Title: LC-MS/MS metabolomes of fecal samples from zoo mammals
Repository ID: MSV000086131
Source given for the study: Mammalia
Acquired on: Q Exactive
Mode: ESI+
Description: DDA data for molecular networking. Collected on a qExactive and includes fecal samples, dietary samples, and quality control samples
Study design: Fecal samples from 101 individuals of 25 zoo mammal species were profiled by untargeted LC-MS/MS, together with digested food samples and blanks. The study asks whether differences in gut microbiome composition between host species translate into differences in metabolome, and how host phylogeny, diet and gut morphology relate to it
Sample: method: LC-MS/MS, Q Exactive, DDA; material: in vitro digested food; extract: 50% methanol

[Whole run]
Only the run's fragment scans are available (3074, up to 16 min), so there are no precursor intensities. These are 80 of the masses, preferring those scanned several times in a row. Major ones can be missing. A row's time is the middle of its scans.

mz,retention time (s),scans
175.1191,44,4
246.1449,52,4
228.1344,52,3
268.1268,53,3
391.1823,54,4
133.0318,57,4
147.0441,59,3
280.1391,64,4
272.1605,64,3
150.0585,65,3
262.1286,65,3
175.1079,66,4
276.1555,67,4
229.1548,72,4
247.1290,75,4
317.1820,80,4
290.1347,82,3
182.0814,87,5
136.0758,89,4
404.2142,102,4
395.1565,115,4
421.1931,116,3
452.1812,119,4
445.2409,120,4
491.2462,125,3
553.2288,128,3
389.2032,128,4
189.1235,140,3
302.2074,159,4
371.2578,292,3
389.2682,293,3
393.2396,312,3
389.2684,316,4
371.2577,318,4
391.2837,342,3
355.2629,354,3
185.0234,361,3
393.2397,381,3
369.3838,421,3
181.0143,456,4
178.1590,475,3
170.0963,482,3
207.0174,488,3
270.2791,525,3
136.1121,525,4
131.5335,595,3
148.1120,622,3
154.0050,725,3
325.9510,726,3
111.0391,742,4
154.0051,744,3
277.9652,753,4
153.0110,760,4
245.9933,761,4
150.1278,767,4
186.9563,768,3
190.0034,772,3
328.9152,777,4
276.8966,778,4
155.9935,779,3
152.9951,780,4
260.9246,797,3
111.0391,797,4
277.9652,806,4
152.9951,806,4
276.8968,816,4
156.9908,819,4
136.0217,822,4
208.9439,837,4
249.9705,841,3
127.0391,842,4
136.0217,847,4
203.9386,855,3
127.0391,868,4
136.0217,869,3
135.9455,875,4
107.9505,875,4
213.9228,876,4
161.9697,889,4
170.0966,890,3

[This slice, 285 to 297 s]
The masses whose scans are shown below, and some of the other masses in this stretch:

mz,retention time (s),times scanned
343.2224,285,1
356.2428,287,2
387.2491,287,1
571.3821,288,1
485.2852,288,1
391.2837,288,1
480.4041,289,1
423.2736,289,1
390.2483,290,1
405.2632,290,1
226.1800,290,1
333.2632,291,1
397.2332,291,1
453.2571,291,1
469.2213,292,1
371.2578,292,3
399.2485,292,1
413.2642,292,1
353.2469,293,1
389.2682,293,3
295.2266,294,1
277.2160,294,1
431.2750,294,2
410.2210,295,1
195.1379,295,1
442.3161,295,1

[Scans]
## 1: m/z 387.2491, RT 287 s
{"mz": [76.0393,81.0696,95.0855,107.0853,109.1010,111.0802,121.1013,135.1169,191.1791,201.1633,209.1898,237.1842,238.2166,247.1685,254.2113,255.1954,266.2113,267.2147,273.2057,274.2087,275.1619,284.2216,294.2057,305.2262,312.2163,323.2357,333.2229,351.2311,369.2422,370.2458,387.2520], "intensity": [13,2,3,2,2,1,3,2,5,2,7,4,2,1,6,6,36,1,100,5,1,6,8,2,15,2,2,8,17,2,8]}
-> Tentative composition C19H35N2O6+.

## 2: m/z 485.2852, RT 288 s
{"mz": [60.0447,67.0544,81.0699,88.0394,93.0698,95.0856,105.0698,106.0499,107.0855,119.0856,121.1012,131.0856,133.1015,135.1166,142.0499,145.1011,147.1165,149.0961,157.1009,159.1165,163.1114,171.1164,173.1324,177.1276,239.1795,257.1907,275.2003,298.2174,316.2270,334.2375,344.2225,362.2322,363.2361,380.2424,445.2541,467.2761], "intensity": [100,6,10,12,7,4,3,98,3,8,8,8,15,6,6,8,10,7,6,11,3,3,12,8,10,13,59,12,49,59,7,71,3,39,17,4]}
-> Tentative composition C24H41N2O8+.

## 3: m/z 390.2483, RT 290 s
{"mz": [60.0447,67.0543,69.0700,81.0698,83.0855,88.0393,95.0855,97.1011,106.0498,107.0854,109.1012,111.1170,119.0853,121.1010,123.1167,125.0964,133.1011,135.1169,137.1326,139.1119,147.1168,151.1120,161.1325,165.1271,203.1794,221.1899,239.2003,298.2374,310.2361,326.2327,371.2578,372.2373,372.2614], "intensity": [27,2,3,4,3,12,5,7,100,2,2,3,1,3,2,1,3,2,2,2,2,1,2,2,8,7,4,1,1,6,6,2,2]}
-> Tentative composition C19H36NO7+.

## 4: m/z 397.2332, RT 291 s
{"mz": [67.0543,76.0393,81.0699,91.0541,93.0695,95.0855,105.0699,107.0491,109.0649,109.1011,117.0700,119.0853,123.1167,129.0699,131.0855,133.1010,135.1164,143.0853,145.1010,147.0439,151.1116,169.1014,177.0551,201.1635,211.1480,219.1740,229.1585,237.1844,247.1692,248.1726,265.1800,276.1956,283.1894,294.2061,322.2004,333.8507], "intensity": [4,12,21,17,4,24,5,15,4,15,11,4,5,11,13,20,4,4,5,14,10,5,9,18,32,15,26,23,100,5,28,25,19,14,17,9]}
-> Neutral losses: C2H5NO2 to 322.2004. Tentative composition C20H33N2O6+.

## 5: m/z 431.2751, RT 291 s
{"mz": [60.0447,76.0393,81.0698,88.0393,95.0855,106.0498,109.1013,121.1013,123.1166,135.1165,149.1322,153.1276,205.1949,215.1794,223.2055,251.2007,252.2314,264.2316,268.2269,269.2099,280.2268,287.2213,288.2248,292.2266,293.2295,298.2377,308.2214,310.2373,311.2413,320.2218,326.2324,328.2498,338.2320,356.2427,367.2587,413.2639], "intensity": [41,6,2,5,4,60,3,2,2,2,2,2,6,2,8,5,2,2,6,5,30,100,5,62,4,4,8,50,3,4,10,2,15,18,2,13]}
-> Likely formula C21H38N2O7 ([M+H]+, ion C21H39N2O7+).
Chance of each structure for C21H38N2O7 [M+H]+:
  O=C(O)CNC(=O)CCCCCCCCCCCCCCC(=O)NC(CO)C(=O)O (in silico), p=0.05
  O=C(O)CCCCCCCCCCCCCCC(=O)NC(CO)C(=O)NCC(=O)O (in silico), p=0.05
  none of these, p=0.90

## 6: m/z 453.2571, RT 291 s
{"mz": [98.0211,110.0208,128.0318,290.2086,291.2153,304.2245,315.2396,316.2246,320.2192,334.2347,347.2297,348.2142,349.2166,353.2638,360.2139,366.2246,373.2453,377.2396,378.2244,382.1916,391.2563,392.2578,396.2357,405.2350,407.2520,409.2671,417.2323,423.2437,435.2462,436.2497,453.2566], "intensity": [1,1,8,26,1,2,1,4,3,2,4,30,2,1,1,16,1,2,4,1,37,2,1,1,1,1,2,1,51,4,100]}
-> Elutes with scan 5, and the two masses fit one molecule, C21H38N2O7, as [M+H]+ there and [M+Na]+ here. So this ion is probably C21H38N2NaO7+.

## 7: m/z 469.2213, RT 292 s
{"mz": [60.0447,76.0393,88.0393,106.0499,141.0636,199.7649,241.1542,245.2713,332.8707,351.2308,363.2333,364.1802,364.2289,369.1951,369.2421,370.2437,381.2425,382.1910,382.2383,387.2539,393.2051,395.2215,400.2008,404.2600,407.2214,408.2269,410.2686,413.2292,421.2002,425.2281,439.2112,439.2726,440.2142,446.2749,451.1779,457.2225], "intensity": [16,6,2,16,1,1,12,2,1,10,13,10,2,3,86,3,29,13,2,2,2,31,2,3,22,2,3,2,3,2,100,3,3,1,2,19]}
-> Neutral losses: CH2O to 439.2112, C2H2O3 to 395.2215. Fragments with one fitting formula: 106.0499 C3H8NO3+, 76.0393 C2H6NO2+, 60.0447 C2H6NO+. No confident formula. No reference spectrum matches.

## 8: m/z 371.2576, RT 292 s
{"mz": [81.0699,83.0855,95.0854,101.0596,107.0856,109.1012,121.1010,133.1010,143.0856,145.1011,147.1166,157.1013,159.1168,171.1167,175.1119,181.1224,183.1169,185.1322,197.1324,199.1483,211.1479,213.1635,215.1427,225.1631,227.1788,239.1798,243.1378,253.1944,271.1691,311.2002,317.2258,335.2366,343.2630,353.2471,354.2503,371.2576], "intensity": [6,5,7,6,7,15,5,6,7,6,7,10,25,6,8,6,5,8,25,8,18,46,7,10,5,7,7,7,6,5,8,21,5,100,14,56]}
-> Ion formula C24H35O3+; adduct and structure open. Class: Steroids and steroid derivatives.

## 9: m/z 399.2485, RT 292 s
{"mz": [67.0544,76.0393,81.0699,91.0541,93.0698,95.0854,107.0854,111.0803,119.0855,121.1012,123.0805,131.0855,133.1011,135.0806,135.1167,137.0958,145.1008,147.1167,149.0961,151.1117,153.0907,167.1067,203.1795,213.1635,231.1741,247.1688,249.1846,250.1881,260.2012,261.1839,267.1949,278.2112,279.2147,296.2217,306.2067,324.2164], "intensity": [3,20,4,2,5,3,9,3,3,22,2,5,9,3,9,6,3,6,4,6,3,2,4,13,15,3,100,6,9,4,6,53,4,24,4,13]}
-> Likely formula C20H34N2O6 ([M+H]+, ion C20H35N2O6+).
Chance of each structure for C20H34N2O6 [M+H]+:
  O=C(O)CNC(=O)CCCCCC=CCCCCCCCC(=O)NCC(=O)O (in silico), p=0.16
  none of these, p=0.84

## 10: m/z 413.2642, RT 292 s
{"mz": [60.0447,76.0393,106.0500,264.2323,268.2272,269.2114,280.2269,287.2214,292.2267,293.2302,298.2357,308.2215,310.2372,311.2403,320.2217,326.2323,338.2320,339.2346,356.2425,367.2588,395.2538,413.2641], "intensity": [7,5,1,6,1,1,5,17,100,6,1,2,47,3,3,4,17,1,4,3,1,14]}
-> Comes out with scan 5, and the two masses fit one molecule, C21H38N2O7, as [M+H]+ there and [M+H-H2O]+ here. That would make the ion C21H37N2O6+.

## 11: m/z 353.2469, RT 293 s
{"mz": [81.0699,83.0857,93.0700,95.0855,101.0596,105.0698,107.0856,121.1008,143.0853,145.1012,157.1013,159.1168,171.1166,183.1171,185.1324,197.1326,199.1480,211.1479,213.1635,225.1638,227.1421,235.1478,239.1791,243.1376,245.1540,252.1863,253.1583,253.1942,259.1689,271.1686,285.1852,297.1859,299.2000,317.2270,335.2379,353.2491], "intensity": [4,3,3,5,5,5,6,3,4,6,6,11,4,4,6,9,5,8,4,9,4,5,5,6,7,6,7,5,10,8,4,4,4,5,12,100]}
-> Ion formula C24H33O2+; adduct and structure open.

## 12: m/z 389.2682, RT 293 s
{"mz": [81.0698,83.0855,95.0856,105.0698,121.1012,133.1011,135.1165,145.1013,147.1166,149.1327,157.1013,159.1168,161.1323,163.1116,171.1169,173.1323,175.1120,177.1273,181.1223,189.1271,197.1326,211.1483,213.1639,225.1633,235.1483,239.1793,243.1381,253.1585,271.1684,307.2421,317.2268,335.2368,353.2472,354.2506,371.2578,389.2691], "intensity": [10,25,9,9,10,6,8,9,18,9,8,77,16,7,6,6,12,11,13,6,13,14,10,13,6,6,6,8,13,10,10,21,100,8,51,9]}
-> Ion formula C24H37O4+; adduct and structure open.

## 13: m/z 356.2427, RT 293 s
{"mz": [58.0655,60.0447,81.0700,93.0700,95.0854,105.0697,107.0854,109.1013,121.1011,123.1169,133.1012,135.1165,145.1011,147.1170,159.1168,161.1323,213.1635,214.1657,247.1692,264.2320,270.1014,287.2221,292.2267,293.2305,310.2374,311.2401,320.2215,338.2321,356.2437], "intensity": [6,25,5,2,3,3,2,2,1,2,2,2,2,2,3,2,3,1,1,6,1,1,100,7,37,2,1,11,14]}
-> Ion formula C19H34NO5+; adduct and structure open.

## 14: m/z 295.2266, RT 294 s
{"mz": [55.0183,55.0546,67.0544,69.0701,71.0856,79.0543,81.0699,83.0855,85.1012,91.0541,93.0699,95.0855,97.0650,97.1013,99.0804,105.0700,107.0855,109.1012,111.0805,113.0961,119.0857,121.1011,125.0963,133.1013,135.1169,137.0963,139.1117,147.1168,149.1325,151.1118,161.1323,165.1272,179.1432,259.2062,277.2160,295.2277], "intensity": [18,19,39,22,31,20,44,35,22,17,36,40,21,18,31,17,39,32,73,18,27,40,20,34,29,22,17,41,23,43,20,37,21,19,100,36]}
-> Ion formula C18H31O3+; adduct and structure open.

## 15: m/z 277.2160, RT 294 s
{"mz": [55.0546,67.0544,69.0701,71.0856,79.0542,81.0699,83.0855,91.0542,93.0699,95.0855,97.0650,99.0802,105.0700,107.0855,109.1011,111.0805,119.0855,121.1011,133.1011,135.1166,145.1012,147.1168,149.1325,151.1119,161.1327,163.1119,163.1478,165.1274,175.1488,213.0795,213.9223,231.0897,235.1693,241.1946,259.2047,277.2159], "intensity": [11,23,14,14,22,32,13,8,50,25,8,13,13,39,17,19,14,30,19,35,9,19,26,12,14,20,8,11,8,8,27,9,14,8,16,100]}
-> Ion formula C18H29O2+; adduct and structure open.

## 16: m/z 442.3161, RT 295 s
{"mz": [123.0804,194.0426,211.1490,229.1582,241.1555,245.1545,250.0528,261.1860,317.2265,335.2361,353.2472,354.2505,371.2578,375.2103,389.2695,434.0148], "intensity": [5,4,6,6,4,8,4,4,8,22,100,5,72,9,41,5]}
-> Tentatively CC(CCC(=O)O)C1CCC2C3C(O)C(O)C4CC(O)CCC4(C)C3CC(O)C12C (C24H40O6, [M+NH4]+).
Chance of each structure for C24H40O6 [M+NH4]+:
  CC(CCC(=O)O)C1CCC2C3C(O)C(O)C4CC(O)CCC4(C)C3CC(O)C12C, p=0.67
  CC(CCC(=O)O)C1CCC2C3C(O)CC4(O)CC(O)CCC4(C)C3CC(O)C12C, p=0.04
  2b-Hydroxycholate, CC(CCC(=O)O)C1CCC2C3C(O)CC4CC(O)C(O)CC4(C)C3CC(O)C12C, p=0.03
  none of these, p=0.26

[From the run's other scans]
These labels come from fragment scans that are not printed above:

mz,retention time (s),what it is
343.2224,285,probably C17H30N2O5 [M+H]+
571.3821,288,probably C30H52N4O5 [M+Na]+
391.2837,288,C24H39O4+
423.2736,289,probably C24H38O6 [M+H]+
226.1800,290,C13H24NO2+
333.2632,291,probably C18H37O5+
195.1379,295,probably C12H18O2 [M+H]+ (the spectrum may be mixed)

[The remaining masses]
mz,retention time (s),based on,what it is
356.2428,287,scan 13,C19H34NO5+
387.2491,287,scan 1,tentatively C19H35N2O6+
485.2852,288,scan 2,tentatively C24H41N2O8+
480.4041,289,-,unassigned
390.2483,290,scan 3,tentatively C19H36NO7+
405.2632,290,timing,probably [M+H-H2O]+ of the molecule that gives 423.2736 (C24H38O6)
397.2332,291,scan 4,tentatively C20H33N2O6+
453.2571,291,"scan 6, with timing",probably [M+Na]+ of the molecule that gives 431.2750 (C21H38N2O7)
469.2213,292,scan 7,unassigned
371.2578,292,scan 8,C24H35O3+
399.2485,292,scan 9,probably C20H34N2O6 [M+H]+
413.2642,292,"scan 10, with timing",probably [M+H-H2O]+ of the molecule that gives 431.2750 (C21H38N2O7)
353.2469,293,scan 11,C24H33O2+
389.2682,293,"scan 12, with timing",probably [M+H-2H2O]+ of the molecule that gives 442.3161 (C24H40O6)
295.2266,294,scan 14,C18H31O3+
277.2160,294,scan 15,C18H29O2+
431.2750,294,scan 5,probably C21H38N2O7 [M+H]+
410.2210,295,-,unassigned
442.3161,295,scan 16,"tentatively CC(CCC(=O)O)C1CCC2C3C(O)C(O)C4CC(O)CCC4(C)C3CC(O)C12C, C24H40O6 [M+NH4]+"

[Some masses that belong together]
- At 289 s, 2 masses probably come from one molecule, C24H38O6: 423.2736 [M+H]+ and 405.2632 [M+H-H2O]+.
- At 294 s, 3 masses probably come from one molecule, C21H38N2O7: 431.2750 [M+H]+, 453.2571 [M+Na]+ and 413.2642 [M+H-H2O]+.
- At 295 s, 2 masses probably come from one molecule, tentatively CC(CCC(=O)O)C1CCC2C3C(O)C(O)C4CC(O)CCC4(C)C3CC(O)C12C (C24H40O6): 442.3161 [M+NH4]+ and 389.2682 [M+H-2H2O]+.